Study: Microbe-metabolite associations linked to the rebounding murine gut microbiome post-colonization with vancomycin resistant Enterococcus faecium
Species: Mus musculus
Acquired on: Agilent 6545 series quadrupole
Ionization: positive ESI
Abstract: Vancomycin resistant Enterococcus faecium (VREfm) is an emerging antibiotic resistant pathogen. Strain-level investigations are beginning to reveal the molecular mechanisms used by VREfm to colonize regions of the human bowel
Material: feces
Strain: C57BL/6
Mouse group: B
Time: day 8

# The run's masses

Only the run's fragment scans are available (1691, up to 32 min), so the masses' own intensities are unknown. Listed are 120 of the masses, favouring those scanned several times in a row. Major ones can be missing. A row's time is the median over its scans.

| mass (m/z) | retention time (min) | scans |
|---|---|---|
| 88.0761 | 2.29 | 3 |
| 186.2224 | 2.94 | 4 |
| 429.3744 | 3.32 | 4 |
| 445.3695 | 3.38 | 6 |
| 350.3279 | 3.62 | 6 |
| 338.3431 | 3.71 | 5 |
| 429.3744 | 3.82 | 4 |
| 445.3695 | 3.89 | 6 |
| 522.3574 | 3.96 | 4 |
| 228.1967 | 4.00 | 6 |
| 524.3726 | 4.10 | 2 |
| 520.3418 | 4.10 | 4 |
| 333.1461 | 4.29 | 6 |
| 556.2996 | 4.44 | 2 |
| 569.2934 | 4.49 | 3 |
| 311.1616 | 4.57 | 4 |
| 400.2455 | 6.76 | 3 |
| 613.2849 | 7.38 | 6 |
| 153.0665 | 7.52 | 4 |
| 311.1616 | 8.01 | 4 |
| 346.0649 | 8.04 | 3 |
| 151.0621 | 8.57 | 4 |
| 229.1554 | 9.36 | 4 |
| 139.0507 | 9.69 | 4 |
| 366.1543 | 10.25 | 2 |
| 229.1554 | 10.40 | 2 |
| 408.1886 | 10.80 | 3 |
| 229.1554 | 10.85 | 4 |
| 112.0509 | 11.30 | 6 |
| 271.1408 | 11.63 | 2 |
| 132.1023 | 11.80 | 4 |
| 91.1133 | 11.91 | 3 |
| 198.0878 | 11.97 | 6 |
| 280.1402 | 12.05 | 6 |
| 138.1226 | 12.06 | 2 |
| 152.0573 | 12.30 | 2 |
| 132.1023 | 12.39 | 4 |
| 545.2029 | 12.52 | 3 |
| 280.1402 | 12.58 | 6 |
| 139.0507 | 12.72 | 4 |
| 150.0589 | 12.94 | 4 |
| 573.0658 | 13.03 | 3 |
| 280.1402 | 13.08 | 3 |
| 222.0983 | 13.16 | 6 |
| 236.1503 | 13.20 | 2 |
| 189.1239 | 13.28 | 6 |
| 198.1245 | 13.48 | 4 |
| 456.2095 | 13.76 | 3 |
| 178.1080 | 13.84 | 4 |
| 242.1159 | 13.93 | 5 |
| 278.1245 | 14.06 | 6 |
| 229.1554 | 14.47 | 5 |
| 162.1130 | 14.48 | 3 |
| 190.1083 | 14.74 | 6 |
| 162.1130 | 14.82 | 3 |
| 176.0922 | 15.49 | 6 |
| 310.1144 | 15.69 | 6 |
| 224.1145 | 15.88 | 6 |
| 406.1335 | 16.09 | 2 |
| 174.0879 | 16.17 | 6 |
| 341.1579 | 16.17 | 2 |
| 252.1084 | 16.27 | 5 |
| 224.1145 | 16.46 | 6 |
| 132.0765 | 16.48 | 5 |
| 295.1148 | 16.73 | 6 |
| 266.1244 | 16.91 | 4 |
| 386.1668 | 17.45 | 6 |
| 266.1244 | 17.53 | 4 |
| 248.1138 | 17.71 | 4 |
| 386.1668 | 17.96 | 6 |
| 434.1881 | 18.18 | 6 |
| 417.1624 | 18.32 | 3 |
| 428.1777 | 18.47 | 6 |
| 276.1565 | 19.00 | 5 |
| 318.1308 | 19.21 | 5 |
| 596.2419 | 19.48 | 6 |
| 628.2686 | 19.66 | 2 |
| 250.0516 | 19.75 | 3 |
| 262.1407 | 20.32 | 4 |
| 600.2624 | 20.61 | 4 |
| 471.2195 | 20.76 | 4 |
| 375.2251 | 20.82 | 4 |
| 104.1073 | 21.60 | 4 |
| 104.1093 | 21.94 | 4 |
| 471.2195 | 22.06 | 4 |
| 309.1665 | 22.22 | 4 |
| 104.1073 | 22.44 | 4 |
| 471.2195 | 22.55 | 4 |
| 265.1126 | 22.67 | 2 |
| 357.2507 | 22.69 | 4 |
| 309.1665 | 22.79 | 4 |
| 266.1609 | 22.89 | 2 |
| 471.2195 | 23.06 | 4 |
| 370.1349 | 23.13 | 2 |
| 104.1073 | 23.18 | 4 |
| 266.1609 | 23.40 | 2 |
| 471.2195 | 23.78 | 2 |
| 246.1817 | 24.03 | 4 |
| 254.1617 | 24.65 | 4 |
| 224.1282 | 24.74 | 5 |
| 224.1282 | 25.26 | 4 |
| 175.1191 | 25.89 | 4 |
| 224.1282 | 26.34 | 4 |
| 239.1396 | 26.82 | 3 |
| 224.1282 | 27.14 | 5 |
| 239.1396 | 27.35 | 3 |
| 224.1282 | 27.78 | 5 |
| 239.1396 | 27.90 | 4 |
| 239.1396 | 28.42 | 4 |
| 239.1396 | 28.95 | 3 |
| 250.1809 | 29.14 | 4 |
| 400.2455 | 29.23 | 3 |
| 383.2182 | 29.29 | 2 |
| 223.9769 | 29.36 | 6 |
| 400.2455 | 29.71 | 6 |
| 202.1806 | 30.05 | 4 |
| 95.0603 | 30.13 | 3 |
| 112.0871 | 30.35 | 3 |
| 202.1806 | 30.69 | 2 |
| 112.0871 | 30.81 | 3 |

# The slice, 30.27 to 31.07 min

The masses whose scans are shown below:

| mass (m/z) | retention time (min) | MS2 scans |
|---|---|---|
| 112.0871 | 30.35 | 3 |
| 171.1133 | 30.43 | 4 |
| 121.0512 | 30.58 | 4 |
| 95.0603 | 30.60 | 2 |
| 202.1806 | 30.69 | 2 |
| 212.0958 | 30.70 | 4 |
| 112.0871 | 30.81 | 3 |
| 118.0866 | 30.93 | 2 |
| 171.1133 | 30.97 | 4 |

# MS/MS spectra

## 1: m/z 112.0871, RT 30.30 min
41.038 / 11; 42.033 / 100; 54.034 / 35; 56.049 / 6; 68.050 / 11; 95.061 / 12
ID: Likely formula C5H9N3 ([M+H]+, ion C5H10N3+). Confidence 0.99.
Peak formulas, by exact mass:
68.050 C4H6N+ (CH4N2 lost)
56.049 C3H6N+ (C2H4N2 lost)
54.034 C3H4N+ (C2H6N2 lost)
42.033 C2H4N+ (C3H6N2 lost)
41.038 C3H5+ (C2H5N3 lost)

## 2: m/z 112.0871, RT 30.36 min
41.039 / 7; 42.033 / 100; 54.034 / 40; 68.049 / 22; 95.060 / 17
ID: Likely formula C5H9N3 ([M+H]+, ion C5H10N3+). Confidence 0.99.
Peak formulas, by exact mass:
95.060 C5H7N2+ (NH3 lost)
68.049 C4H6N+ (CH4N2 lost)
54.034 C3H4N+ (C2H6N2 lost)
42.033 C2H4N+ (C3H6N2 lost)
41.039 C3H5+ (C2H5N3 lost)

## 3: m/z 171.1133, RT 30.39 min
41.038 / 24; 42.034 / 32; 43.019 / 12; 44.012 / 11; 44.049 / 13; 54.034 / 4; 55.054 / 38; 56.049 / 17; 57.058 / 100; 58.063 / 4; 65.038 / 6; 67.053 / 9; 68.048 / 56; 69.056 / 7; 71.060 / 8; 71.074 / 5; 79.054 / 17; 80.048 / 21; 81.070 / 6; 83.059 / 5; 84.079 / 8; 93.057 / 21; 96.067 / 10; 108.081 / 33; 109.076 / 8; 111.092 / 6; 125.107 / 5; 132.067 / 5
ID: Ion formula C8H15N2O2+; adduct and structure open. Confidence 0.99.
Peak formulas, by exact mass:
125.107 C7H13N2+ (CH2O2 lost)
109.076 C6H9N2+ (C2H6O2 lost)
108.081 C7H10N+ (CH5NO2 lost)
93.057 C6H7N+•
81.070 C6H9+ (C2H6N2O2 lost)
79.054 C6H7+ (C2H8N2O2 lost)
71.060 C3H7N2+ (C5H8O2 lost)
68.048 C4H6N+ (C4H9NO2 lost)
65.038 C5H5+ (C3H10N2O2 lost)
56.049 C3H6N+ (C5H9NO2 lost)
55.054 C4H7+ (C4H8N2O2 lost)
54.034 C3H4N+ (C5H11NO2 lost)
44.049 C2H6N+ (C6H9NO2 lost)
44.012 CH2NO+ (C7H13NO lost)
42.034 C2H4N+ (C6H11NO2 lost)
41.038 C3H5+ (C5H10N2O2 lost)

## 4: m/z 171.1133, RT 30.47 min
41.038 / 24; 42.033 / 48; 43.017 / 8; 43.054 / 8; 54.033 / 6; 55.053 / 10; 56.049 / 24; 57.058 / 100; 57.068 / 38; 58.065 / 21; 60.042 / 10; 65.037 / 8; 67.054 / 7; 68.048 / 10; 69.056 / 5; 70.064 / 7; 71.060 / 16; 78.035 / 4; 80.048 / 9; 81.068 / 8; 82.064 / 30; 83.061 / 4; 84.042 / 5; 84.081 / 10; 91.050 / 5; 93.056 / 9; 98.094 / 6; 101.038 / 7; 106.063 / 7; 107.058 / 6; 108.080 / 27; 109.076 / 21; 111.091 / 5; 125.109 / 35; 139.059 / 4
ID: Likely formula C8H14N2O2 ([M+H]+, ion C8H15N2O2+). Confidence 0.93.
Peak formulas, by exact mass:
111.091 C6H11N2+ (C2H4O2 lost)
109.076 C6H9N2+ (C2H6O2 lost)
108.080 C7H10N+ (CH5NO2 lost)
91.050 C2H7N2O2+ (C6H8 lost)
84.081 C5H10N+ (C3H5NO2 lost)
71.060 C3H7N2+ (C5H8O2 lost)
70.064 C4H8N+ (C4H7NO2 lost)
67.054 C5H7+ (C3H8N2O2 lost)
58.065 C3H8N+ (C5H7NO2 lost)
56.049 C3H6N+ (C5H9NO2 lost)
54.033 C3H4N+ (C5H11NO2 lost)
43.054 C3H7+ (C5H8N2O2 lost)
42.033 C2H4N+ (C6H11NO2 lost)
41.038 C3H5+ (C5H10N2O2 lost)

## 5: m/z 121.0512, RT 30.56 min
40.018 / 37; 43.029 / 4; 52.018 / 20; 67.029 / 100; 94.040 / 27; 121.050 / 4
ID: Neutral formula C5H4N4 ([M+H]+); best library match Purine, SMILES c1ncc2nc[nH]c2n1. (Organoheterocyclic compounds > Imidazopyrimidines).
Peak formulas, by exact mass:
121.050 C5H5N4+ (precursor)
94.040 C4H4N3+ (HCN lost)
67.029 C3H3N2+ (C2H2N2 lost)
52.018 C3H2N+ (C2H3N3 lost)
40.018 C2H2N+ (C3H3N3 lost)

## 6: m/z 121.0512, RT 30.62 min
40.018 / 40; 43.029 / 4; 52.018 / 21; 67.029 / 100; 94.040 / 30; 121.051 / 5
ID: Putatively Purine (C5H4N4, [M+H]+): c1ncc2nc[nH]c2n1.
Peak formulas, by exact mass:
121.051 C5H5N4+ (precursor)
94.040 C4H4N3+ (HCN lost)
67.029 C3H3N2+ (C2H2N2 lost)
52.018 C3H2N+ (C2H3N3 lost)
40.018 C2H2N+ (C3H3N3 lost)

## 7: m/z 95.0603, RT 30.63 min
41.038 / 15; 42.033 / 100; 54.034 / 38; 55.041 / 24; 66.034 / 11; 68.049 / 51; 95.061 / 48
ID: Ion formula C5H7N2+; adduct and structure open. Confidence 1.00.
Peak formulas, by exact mass:
95.061 C5H7N2+ (precursor)
68.049 C4H6N+ (HCN lost)
66.034 C4H4N+ (CH3N lost)
54.034 C3H4N+ (C2H3N lost)
42.033 C2H4N+ (C3H3N lost)
41.038 C3H5+ (C2H2N2 lost)

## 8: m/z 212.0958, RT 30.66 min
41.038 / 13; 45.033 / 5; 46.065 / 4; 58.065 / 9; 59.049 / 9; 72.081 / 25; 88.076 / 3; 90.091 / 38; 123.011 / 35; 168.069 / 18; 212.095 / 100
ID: Ion formula C7H18NO4S+; adduct and structure open. Confidence 1.00.
Peak formulas, by exact mass:
212.095 C7H18NO4S+ (precursor)
168.069 C5H14NO3S+ (C2H4O lost)
123.011 C3H7O3S+ (C4H11NO lost)
90.091 C4H12NO+ (C3H6O3S lost)
88.076 C4H10NO+ (C3H8O3S lost)
72.081 C4H10N+ (C3H8O4S lost)
59.049 C3H7O+ (C4H11NO3S lost)
58.065 C3H8N+ (C4H10O4S lost)
46.065 C2H8N+ (C5H10O4S lost)
45.033 C2H5O+ (C5H13NO3S lost)
41.038 C3H5+

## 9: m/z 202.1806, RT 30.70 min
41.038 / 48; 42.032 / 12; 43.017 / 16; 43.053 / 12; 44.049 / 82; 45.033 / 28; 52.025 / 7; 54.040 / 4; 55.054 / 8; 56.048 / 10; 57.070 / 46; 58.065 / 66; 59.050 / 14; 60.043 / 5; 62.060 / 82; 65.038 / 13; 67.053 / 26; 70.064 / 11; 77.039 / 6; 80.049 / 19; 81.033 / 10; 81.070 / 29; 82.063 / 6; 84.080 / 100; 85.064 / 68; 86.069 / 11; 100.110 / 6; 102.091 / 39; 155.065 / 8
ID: Putatively 4-Hydroxy-1-(2-hydroxyethyl)-2,2,6,6-tetramethylpiperidine (C11H23NO2, [M+H]+): CC1(C)CC(O)CC(C)(C)N1CCO.
Peak formulas, by exact mass:
102.091 C5H12NO+ (C6H12O lost)
85.064 C5H9O+ (C6H15NO lost)
84.080 C5H10N+ tetrahydropyridinium (piperidine type)
81.070 C6H9+
65.038 C5H5+
62.060 C2H8NO+ (C9H16O lost)
59.050 C3H7O+ (C8H17NO lost)
58.065 C3H8N+ (C8H16O2 lost)
57.070 C4H9+ (C7H15NO2 lost)
55.054 C4H7+ (C7H17NO2 lost)
45.033 C2H5O+ (C9H19NO lost)
44.049 C2H6N+ (C9H18O2 lost)
41.038 C3H5+ (C8H19NO2 lost)

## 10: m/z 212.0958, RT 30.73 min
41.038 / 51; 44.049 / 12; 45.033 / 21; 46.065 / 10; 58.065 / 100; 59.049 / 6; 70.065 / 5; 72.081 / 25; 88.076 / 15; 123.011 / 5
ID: Ion formula C7H18NO4S+; adduct and structure open. Confidence 0.98. Likely class: Organic sulfonic acids and derivatives.
Peak formulas, by exact mass:
123.011 C3H7O3S+ (C4H11NO lost)
88.076 C4H10NO+ (C3H8O3S lost)
72.081 C4H10N+ (C3H8O4S lost)
70.065 C4H8N+
59.049 C3H7O+ (C4H11NO3S lost)
58.065 C3H8N+ (C4H10O4S lost)
46.065 C2H8N+ (C5H10O4S lost)
45.033 C2H5O+ (C5H13NO3S lost)
44.049 C2H6N+ (C5H12O4S lost)
41.038 C3H5+

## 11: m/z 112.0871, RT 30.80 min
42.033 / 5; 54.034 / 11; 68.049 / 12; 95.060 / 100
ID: C5H9N3, seen as [M+H]+. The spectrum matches Histamine, NCCc1c[nH]cn1 (MSI level 2). Compound class: Organic nitrogen compounds > Organonitrogen compounds.
Peak formulas, by exact mass:
95.060 C5H7N2+ (NH3 lost)
68.049 C4H6N+ (CH4N2 lost)
54.034 C3H4N+ (C2H6N2 lost)
42.033 C2H4N+ (C3H6N2 lost)

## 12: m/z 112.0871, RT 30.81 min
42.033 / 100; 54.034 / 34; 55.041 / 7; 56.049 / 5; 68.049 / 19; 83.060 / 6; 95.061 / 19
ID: Likely formula C5H9N3 ([M+H]+, ion C5H10N3+). Confidence 0.99.
Peak formulas, by exact mass:
95.061 C5H7N2+ (NH3 lost)
83.060 C4H7N2+ (CH3N lost)
68.049 C4H6N+ (CH4N2 lost)
56.049 C3H6N+ (C2H4N2 lost)
54.034 C3H4N+ (C2H6N2 lost)
42.033 C2H4N+ (C3H6N2 lost)

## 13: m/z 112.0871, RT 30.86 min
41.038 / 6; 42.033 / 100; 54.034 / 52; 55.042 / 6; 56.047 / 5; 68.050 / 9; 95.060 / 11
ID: Likely formula C5H9N3 ([M+H]+, ion C5H10N3+). Confidence 0.99.
Peak formulas, by exact mass:
95.060 C5H7N2+ (NH3 lost)
68.050 C4H6N+ (CH4N2 lost)
54.034 C3H4N+ (C2H6N2 lost)
42.033 C2H4N+ (C3H6N2 lost)
41.038 C3H5+ (C2H5N3 lost)

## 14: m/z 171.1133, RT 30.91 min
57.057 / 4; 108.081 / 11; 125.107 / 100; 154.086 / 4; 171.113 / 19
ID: Likely formula C8H14N2O2 ([M+H]+, ion C8H15N2O2+). Confidence 0.88. Likely class: Carboxylic acids and derivatives.
Peak formulas, by exact mass:
171.113 C8H15N2O2+ (precursor)
154.086 C8H12NO2+ (NH3 lost)
125.107 C7H13N2+ (CH2O2 lost)
108.081 C7H10N+ (CH5NO2 lost)

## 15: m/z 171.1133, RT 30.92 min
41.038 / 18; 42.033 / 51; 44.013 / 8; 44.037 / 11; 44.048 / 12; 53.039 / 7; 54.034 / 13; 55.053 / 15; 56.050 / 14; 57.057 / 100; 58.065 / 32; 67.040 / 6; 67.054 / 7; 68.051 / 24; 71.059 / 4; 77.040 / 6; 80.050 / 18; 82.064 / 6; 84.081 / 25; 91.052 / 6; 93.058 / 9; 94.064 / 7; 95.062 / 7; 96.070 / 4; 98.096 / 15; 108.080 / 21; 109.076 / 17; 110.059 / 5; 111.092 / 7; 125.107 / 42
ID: Likely formula C8H14N2O2 ([M+H]+, ion C8H15N2O2+). Confidence 0.95.
Peak formulas, by exact mass:
125.107 C7H13N2+ (CH2O2 lost)
111.092 C6H11N2+ (C2H4O2 lost)
110.059 C6H8NO+ (C2H7NO lost)
109.076 C6H9N2+ (C2H6O2 lost)
108.080 C7H10N+ (CH5NO2 lost)
98.096 C6H12N+ (C2H3NO2 lost)
84.081 C5H10N+ (C3H5NO2 lost)
80.050 C5H6N+ (C3H9NO2 lost)
71.059 C3H7N2+ (C5H8O2 lost)
67.054 C5H7+ (C3H8N2O2 lost)
58.065 C3H8N+ (C5H7NO2 lost)
56.050 C3H6N+ (C5H9NO2 lost)
54.034 C3H4N+ (C5H11NO2 lost)
53.039 C4H5+ (C4H10N2O2 lost)
44.013 CH2NO+ (C7H13NO lost)
42.033 C2H4N+ (C6H11NO2 lost)
41.038 C3H5+ (C5H10N2O2 lost)

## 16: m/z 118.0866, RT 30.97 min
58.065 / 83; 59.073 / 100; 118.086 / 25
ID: Ion formula C5H12NO2+; adduct and structure open. Confidence 1.00.
Peak formulas, by exact mass:
118.086 C5H12NO2+ (precursor)
58.065 C3H8N+ (C2H4O2 lost)

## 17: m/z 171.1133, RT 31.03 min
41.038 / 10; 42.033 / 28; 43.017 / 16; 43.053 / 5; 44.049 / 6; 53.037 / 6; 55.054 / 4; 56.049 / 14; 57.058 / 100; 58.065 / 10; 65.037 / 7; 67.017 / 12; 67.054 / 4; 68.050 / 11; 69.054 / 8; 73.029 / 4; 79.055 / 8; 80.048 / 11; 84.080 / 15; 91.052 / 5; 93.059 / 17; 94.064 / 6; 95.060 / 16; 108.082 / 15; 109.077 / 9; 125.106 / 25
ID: Likely formula C8H14N2O2 ([M+H]+, ion C8H15N2O2+). Confidence 0.94.
Peak formulas, by exact mass:
125.106 C7H13N2+ (CH2O2 lost)
95.060 C5H7N2+ (C3H8O2 lost)
84.080 C5H10N+ (C3H5NO2 lost)
73.029 C3H5O2+ (C5H10N2 lost)
68.050 C4H6N+ (C4H9NO2 lost)
67.054 C5H7+ (C3H8N2O2 lost)
58.065 C3H8N+ (C5H7NO2 lost)
56.049 C3H6N+ (C5H9NO2 lost)
55.054 C4H7+ (C4H8N2O2 lost)
44.049 C2H6N+ (C6H9NO2 lost)
43.053 C3H7+ (C5H8N2O2 lost)
43.017 C2H3O+ (C6H12N2O lost)
42.033 C2H4N+ (C6H11NO2 lost)
41.038 C3H5+ (C5H10N2O2 lost)

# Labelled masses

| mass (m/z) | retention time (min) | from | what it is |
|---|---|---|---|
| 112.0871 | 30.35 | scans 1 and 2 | probably C5H9N3 [M+H]+ |
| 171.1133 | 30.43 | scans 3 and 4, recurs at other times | probably C8H14N2O2 [M+H]+ (perhaps background, or a peak's tail) |
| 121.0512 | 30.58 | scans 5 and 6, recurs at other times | putatively Purine, C5H4N4 [M+H]+ (perhaps background, or a peak's tail) |
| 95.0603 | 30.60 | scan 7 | C5H7N2+ |
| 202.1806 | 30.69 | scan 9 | putatively 4-Hydroxy-1-(2-hydroxyethyl)-2,2,6,6-tetramethylpiperidine, C11H23NO2 [M+H]+, usually a lab contaminant |
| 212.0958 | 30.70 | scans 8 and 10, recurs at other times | C7H18NO4S+ (perhaps background, or a peak's tail) |
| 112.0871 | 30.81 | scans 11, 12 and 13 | putatively Histamine, C5H9N3 [M+H]+ |
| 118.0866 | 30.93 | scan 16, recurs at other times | C5H12NO2+ (perhaps background, or a peak's tail) |
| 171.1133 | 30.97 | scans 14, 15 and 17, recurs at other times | probably C8H14N2O2 [M+H]+ (perhaps background, or a peak's tail) |